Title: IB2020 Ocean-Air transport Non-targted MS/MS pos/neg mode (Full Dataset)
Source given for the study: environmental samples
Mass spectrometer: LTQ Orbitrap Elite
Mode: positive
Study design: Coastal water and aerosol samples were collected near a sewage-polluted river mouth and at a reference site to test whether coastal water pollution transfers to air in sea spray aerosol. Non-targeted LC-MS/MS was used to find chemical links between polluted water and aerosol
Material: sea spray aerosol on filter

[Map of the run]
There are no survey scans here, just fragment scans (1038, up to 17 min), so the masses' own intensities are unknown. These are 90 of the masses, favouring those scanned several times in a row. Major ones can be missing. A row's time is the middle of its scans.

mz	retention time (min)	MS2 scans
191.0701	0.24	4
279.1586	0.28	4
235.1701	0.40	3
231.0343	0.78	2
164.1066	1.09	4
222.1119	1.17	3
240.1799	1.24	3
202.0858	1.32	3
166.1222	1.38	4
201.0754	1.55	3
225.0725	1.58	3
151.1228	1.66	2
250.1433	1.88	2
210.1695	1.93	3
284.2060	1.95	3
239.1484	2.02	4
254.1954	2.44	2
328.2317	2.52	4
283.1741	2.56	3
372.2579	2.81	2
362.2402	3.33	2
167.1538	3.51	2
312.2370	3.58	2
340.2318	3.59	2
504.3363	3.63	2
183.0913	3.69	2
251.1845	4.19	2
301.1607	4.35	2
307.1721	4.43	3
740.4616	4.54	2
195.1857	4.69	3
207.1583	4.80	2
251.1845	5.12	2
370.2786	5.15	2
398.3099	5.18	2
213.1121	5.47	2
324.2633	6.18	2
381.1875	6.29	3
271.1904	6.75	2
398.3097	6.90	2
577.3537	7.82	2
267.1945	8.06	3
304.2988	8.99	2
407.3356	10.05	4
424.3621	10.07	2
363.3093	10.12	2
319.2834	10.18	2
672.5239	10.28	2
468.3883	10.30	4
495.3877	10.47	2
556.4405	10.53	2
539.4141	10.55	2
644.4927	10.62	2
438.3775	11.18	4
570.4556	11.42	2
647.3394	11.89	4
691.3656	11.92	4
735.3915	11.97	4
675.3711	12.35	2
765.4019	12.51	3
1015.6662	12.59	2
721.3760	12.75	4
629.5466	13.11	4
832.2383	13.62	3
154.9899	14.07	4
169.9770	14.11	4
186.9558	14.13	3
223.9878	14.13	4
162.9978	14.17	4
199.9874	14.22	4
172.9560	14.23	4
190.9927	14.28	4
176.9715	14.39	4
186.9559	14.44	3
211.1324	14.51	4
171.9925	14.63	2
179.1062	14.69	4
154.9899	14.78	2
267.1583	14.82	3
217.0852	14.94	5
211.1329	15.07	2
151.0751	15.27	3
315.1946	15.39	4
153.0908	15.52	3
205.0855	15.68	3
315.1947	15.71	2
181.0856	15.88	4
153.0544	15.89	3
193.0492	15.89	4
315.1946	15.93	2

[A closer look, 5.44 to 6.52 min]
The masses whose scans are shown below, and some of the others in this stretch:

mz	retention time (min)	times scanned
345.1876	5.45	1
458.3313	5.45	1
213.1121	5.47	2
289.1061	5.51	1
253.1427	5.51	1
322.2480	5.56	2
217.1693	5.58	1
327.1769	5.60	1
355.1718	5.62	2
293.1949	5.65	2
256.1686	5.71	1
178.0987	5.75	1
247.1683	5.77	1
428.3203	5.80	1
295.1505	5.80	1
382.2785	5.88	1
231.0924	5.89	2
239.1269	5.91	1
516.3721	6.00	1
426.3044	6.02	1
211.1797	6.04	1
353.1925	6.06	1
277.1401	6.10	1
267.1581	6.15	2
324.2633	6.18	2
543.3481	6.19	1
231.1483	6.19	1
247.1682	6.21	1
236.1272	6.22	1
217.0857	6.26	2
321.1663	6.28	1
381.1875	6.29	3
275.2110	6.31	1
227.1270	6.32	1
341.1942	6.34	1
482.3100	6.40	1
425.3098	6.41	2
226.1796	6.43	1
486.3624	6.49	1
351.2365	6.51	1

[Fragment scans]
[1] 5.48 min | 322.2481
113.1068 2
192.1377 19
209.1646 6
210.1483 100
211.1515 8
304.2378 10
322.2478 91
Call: Likely formula C18H31N3O2 ([M+H]+, ion C18H32N3O2+). Confidence 0.76.
Peak assignments: 192.1377 C12H18NO+; 209.1646 C12H21N2O+; 210.1483 C12H20NO2+; 304.2378 C18H30N3O+ (loss of H2O); 322.2478 C18H32N3O2+ (precursor)

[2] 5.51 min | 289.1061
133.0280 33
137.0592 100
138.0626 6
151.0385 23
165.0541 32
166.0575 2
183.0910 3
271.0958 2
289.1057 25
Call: Likely formula C16H16O5 ([M+H]+, ion C16H17O5+). Confidence 0.99. Class: Stilbenes.
Structure candidates for C16H16O5 [M+H]+, most likely first: 1,2-bis(4-hydroxy-3-methoxyphenyl)ethanone, COc1cc(CC(=O)c2ccc(O)c(OC)c2)ccc1O 0.23; COc1ccc(C(=O)Cc2ccc(O)c(OC)c2)c(O)c1 0.03; other 0.74
Peak assignments: 133.0280 C8H5O2+; 137.0592 C8H9O2+; 151.0385 C8H7O3+; 165.0541 C9H9O3+; 289.1057 C16H17O5+ (precursor)

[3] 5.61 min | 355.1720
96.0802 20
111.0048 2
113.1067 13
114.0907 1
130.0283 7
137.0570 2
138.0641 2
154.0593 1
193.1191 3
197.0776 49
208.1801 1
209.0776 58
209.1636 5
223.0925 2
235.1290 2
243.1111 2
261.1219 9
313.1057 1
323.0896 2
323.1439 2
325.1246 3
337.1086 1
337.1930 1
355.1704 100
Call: Best ion formula, uncertain: C16H28NaO7+. This ion alone may not settle the call. Confidence 0.65.
Peak assignments: 193.1191 C10H18NaO2+; 197.0776 C8H14NaO4+; 209.0776 C9H14NaO4+; 235.1290 C12H20NaO3+; 325.1246 C14H22NaO7+ (loss of C2H6); 355.1704 C16H28NaO7+ (precursor)

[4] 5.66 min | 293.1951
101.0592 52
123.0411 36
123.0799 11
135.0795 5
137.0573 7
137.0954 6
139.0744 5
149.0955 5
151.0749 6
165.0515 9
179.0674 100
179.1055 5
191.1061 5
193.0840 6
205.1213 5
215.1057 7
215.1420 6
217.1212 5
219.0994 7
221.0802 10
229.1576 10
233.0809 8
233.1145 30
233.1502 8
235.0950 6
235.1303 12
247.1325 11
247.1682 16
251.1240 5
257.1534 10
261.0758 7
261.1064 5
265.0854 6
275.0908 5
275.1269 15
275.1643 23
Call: Best ion formula, uncertain: C14H29O6+.

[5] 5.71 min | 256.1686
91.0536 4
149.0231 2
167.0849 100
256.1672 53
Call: Ion formula C17H22NO+; adduct and structure open. Confidence 1.00. Class: Benzene and substituted derivatives.
Peak assignments: 167.0849 C13H11+ (loss of C4H11NO); 256.1672 C17H22NO+ (precursor)

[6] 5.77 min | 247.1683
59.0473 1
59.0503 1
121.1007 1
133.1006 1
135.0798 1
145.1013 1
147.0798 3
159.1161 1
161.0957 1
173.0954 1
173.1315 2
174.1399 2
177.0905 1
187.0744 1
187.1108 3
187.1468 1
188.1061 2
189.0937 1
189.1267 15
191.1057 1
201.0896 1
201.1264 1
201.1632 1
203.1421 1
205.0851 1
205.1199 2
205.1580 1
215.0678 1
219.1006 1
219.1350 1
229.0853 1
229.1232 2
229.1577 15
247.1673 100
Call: Ion formula C16H23O2+; adduct and structure open. Confidence 1.00.
Peak assignments: 121.1007 C9H13+; 133.1006 C10H13+; 135.0798 C9H11O+; 145.1013 C11H13+; 147.0798 C10H11O+; 159.1161 C12H15+ (loss of C4H8O2); 161.0957 C11H13O+ (loss of C5H10O); 173.0954 C12H13O+ (loss of C4H10O); 173.1315 C13H17+ (loss of C3H6O2); 174.1399 C13H18+•; 187.1108 C13H15O+ (loss of C3H8O); 187.1468 C14H19+ (loss of C2H4O2); 189.1267 C13H17O+ (loss of C3H6O); 191.1057 C12H15O2+ (loss of C4H8); 201.1264 C14H17O+ (loss of C2H6O); 201.1632 C15H21+ (loss of CH2O2); 203.1421 C14H19O+ (loss of C2H4O); 205.1580 C14H21O+ (loss of C2H2O); 229.1577 C16H21O+ (loss of H2O); 247.1673 C16H23O2+ (precursor)

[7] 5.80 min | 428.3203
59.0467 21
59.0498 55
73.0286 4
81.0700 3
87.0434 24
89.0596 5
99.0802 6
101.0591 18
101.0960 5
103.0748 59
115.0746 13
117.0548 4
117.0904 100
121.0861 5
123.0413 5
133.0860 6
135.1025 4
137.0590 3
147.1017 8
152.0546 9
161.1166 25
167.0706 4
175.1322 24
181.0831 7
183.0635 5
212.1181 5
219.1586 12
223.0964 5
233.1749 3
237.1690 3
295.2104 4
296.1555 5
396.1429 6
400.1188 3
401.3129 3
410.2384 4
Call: Likely formula C20H42O8 ([M+NH4]+, ion C20H46NO8+). Confidence 0.95. Class: Organooxygen compounds.
Structure candidates for C20H42O8 [M+NH4]+, most likely first: CC(O)COC(C)COC(C)COC(C)COC(C)COC(C)COCCO (in silico) 0.11; CC(CO)OCC(C)OCC(C)OCC(C)OCC(C)OCC(C)OCCO (in silico) 0.07; other 0.82
Peak assignments: 59.0498 C3H7O+; 87.0434 C4H7O2+; 89.0596 C4H9O2+; 99.0802 C6H11O+; 101.0591 C5H9O2+; 101.0960 C6H13O+; 103.0748 C5H11O2+; 115.0746 C6H11O2+; 117.0548 C5H9O3+; 117.0904 C6H13O2+; 121.0861 C5H13O3+; 133.0860 C6H13O3+; 147.1017 C7H15O3+; 152.0546 C4H10NO5+; 161.1166 C8H17O3+; 175.1322 C9H19O3+; 183.0635 C9H11O4+; 219.1586 C11H23O4+; 295.2104 C14H31O6+

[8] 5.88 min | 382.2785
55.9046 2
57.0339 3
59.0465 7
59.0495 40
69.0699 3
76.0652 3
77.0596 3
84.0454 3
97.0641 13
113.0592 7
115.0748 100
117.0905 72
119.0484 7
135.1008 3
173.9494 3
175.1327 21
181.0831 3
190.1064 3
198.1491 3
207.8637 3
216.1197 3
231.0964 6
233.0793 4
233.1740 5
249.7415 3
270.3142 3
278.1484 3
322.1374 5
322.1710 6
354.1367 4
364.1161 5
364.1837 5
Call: Likely formula C18H36O7 ([M+NH4]+, ion C18H40NO7+). Confidence 0.96. Class: Organooxygen compounds.
Peak assignments: 59.0495 C3H7O+; 97.0641 C6H9O+; 113.0592 C6H9O2+; 115.0748 C6H11O2+; 117.0905 C6H13O2+; 119.0484 C8H7O+; 175.1327 C9H19O3+; 233.1740 C12H25O4+

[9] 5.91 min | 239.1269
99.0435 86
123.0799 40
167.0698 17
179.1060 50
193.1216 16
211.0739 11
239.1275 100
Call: Ion formula C13H19O4+; adduct and structure open. Confidence 0.92.
Structure candidates for C13H18O4 [M+H]+, most likely first: 3-(carboxymethyl)adamantane-1-carboxylic acid, O=C(O)CC12CC3CC(C1)CC(C(=O)O)(C3)C2 0.12; 2-(2-cyclohexa-1,5-dien-1-yloxyethoxy)ethyl prop-2-enoate, C=CC(=O)OCCOCCOC1=CCCC=C1 0.03; other 0.85
Peak assignments: 99.0435 C5H7O2+; 123.0799 C8H11O+; 167.0698 C9H11O3+ (loss of C4H8O); 179.1060 C11H15O2+ (loss of C2H4O2); 193.1216 C12H17O2+ (loss of CH2O2); 239.1275 C13H19O4+ (precursor)

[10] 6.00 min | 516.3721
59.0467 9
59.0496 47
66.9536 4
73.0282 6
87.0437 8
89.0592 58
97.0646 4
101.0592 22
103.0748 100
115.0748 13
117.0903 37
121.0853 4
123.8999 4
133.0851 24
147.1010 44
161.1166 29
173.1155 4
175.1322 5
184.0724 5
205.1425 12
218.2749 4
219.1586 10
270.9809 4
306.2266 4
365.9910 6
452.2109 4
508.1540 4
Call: Likely formula C24H50O10 ([M+NH4]+, ion C24H54NO10+). Confidence 0.95. Class: Organooxygen compounds.
Peak assignments: 59.0496 C3H7O+; 73.0282 C3H5O2+; 87.0437 C4H7O2+; 89.0592 C4H9O2+; 101.0592 C5H9O2+; 103.0748 C5H11O2+; 115.0748 C6H11O2+; 117.0903 C6H13O2+; 133.0851 C6H13O3+; 147.1010 C7H15O3+; 161.1166 C8H17O3+; 175.1322 C9H19O3+; 205.1425 C10H21O4+; 219.1586 C11H23O4+

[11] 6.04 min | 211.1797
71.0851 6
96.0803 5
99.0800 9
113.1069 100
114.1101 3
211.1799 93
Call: Likely formula C12H22N2O ([M+H]+, ion C12H23N2O+). Confidence 0.92.
Structure candidates for C12H22N2O [M+H]+, most likely first: N-(5-cyanopentyl)hexanamide, CCCCCC(=O)NCCCCCC#N 0.34; CC(C)(C)CC(=O)N1CCC2CNCC21 0.04; N-(cyclohexylideneamino)hexanamide, CCCCCC(=O)NN=C1CCCCC1 0.04; other 0.58
Peak assignments: 71.0851 C5H11+; 96.0803 C6H10N+; 99.0800 C6H11O+; 113.1069 C6H13N2+ (loss of C6H10O); 211.1799 C12H23N2O+ (precursor)

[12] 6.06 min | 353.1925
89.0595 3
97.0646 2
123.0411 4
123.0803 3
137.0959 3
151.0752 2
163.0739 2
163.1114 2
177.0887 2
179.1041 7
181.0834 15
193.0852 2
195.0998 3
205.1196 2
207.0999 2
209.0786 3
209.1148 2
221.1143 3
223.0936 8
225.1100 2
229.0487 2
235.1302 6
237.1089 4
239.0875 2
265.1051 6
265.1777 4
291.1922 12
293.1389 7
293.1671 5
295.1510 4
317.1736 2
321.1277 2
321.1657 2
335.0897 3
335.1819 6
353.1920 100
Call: Likely formula C17H30O6 ([M+Na]+, ion C17H30NaO6+). Confidence 0.94.
Peak assignments: 89.0595 C4H9O2+; 97.0646 C6H9O+; 123.0411 C5H8NaO2+; 123.0803 C8H11O+; 137.0959 C9H13O+; 151.0752 C9H11O2+; 163.0739 C10H11O2+; 163.1114 C11H15O+; 177.0887 C9H14NaO2+; 179.1041 C9H16NaO2+; 181.0834 C8H14NaO3+; 193.0852 C11H13O3+; 205.1196 C11H18NaO2+; 209.1148 C10H18NaO3+; 221.1143 C11H18NaO3+; 223.0936 C10H16NaO4+; 235.1302 C12H20NaO3+; 237.1089 C11H18NaO4+; 239.0875 C10H16NaO5+; 291.1922 C16H28NaO3+ (loss of CH2O3); 295.1510 C14H24NaO5+ (loss of C3H6O); 321.1657 C16H26NaO5+ (loss of CH4O); 335.1819 C17H28NaO5+ (loss of H2O); 353.1920 C17H30NaO6+ (precursor)

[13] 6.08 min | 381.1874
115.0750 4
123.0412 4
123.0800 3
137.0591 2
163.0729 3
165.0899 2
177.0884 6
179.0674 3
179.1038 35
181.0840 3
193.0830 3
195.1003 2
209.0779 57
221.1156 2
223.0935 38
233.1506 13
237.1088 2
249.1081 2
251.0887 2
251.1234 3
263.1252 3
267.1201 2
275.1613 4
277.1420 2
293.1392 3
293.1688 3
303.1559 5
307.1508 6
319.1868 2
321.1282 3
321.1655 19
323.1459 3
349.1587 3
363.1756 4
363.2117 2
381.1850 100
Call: Likely formula C18H30O7 ([M+Na]+, ion C18H30NaO7+). Confidence 0.97.
Peak assignments: 115.0750 C6H11O2+; 123.0412 C5H8NaO2+; 123.0800 C8H11O+; 137.0591 C8H9O2+; 163.0729 C8H12NaO2+; 177.0884 C9H14NaO2+; 179.0674 C8H12NaO3+; 179.1038 C9H16NaO2+; 193.0830 C9H14NaO3+; 195.1003 C11H15O3+; 209.0779 C9H14NaO4+; 223.0935 C10H16NaO4+; 233.1506 C13H22NaO2+; 251.0887 C11H16NaO5+; 263.1252 C13H20NaO4+; 267.1201 C12H20NaO5+; 275.1613 C15H24NaO3+; 303.1559 C16H24NaO4+ (loss of C2H6O3); 307.1508 C15H24NaO5+ (loss of C3H6O2); 321.1655 C16H26NaO5+ (loss of C2H4O2); 323.1459 C15H24NaO6+ (loss of C3H6O); 363.1756 C18H28NaO6+ (loss of H2O); 381.1850 C18H30NaO7+ (precursor)

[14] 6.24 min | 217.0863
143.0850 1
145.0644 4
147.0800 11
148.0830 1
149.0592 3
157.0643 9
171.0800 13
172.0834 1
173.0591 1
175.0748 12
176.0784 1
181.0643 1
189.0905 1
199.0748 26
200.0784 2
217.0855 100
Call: Likely formula C13H12O3 ([M+H]+, ion C13H13O3+). Confidence 0.86.
Peak assignments: 145.0644 C10H9O+ (loss of C3H4O2); 147.0800 C10H11O+ (loss of C3H2O2); 149.0592 C9H9O2+ (loss of C4H4O); 157.0643 C11H9O+ (loss of C2H4O2); 171.0800 C12H11O+ (loss of CH2O2); 173.0591 C11H9O2+ (loss of C2H4O); 175.0748 C11H11O2+ (loss of C2H2O); 199.0748 C13H11O2+ (loss of H2O); 217.0855 C13H13O3+ (precursor)

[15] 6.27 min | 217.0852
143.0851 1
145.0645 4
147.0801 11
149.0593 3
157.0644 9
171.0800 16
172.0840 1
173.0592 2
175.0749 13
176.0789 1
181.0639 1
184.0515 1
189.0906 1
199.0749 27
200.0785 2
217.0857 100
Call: Likely formula C13H12O3 ([M+H]+, ion C13H13O3+). Confidence 0.86.
Peak assignments: 145.0645 C10H9O+ (loss of C3H4O2); 147.0801 C10H11O+ (loss of C3H2O2); 149.0593 C9H9O2+ (loss of C4H4O); 157.0644 C11H9O+ (loss of C2H4O2); 171.0800 C12H11O+ (loss of CH2O2); 173.0592 C11H9O2+ (loss of C2H4O); 175.0749 C11H11O2+ (loss of C2H2O); 199.0749 C13H11O2+ (loss of H2O); 217.0857 C13H13O3+ (precursor)

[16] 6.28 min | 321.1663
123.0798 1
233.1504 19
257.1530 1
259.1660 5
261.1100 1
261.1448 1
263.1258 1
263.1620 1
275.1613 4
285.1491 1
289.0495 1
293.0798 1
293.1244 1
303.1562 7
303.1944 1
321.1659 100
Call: Likely formula C16H26O5 ([M+Na]+, ion C16H26NaO5+). Confidence 0.98.
Structure candidates for C16H26O5 [M+Na]+, most likely first: CC1CCC2(C)C(C)C(O)OC3OC4(C)CCC1C32OO4 0.20; CC1CCC2C(C)C(O)OC3OC4(C)CCC1C32COO4 0.05; CC1CCC2C(C)C(O)OC3OC4(C)CCCC1C32OO4 0.05; other 0.70
Peak assignments: 233.1504 C13H22NaO2+ (loss of C3H4O3); 259.1660 C15H24NaO2+ (loss of CH2O3); 261.1448 C14H22NaO3+ (loss of C2H4O2); 275.1613 C15H24NaO3+ (loss of CH2O2); 303.1562 C16H24NaO4+ (loss of H2O); 321.1659 C16H26NaO5+ (precursor)

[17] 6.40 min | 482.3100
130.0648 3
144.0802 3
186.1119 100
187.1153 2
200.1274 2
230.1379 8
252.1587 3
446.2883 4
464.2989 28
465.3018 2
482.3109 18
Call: Ion formula C26H44NO7+; adduct and structure open. Confidence 0.99.
Peak assignments: 186.1119 C9H16NO3+; 230.1379 C11H20NO4+; 446.2883 C26H40NO5+ (loss of 2 H2O); 464.2989 C26H42NO6+ (loss of H2O); 482.3109 C26H44NO7+ (precursor)

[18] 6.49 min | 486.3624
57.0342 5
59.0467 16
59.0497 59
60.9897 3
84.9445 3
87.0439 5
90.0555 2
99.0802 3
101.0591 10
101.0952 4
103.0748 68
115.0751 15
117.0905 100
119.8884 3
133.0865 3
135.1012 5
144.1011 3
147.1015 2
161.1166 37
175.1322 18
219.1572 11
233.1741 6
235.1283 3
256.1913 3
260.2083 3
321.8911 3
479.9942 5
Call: Likely formula C23H48O9 ([M+NH4]+, ion C23H52NO9+). Confidence 0.99. Class: Organooxygen compounds.
Peak assignments: 57.0342 C3H5O+; 59.0497 C3H7O+; 87.0439 C4H7O2+; 101.0591 C5H9O2+; 101.0952 C6H13O+; 103.0748 C5H11O2+; 115.0751 C6H11O2+; 117.0905 C6H13O2+; 135.1012 C6H15O3+; 161.1166 C8H17O3+; 175.1322 C9H19O3+; 233.1741 C12H25O4+

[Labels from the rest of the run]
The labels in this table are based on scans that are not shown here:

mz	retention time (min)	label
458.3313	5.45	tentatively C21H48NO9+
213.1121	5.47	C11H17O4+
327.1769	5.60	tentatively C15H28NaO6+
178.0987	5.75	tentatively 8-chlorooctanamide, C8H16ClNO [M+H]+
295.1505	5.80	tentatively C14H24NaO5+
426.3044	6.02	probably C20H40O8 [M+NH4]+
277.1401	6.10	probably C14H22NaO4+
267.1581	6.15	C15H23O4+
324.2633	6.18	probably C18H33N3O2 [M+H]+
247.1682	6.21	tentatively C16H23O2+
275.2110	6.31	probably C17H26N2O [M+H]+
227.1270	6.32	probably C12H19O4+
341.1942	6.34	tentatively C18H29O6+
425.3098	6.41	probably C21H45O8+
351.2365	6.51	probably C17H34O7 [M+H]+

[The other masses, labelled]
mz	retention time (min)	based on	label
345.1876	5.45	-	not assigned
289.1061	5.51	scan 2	probably C16H16O5 [M+H]+
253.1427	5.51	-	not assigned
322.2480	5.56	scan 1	probably C18H31N3O2 [M+H]+
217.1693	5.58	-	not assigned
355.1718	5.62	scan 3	tentatively C16H28NaO7+
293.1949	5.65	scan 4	tentatively C14H29O6+
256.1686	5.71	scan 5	C17H22NO+
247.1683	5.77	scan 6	C16H23O2+
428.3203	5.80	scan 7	probably C20H42O8 [M+NH4]+
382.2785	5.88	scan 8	probably C18H36O7 [M+NH4]+
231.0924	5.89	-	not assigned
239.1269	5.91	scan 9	C13H19O4+
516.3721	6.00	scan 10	probably C24H50O10 [M+NH4]+
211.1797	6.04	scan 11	probably C12H22N2O [M+H]+
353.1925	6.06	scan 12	probably C17H30O6 [M+Na]+
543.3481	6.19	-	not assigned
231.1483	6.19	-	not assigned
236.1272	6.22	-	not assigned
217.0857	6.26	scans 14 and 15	probably C13H12O3 [M+H]+
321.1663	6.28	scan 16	probably C16H26O5 [M+Na]+
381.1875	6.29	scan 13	probably C18H30O7 [M+Na]+
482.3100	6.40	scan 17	C26H44NO7+
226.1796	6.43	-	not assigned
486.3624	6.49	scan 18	probably C23H48O9 [M+NH4]+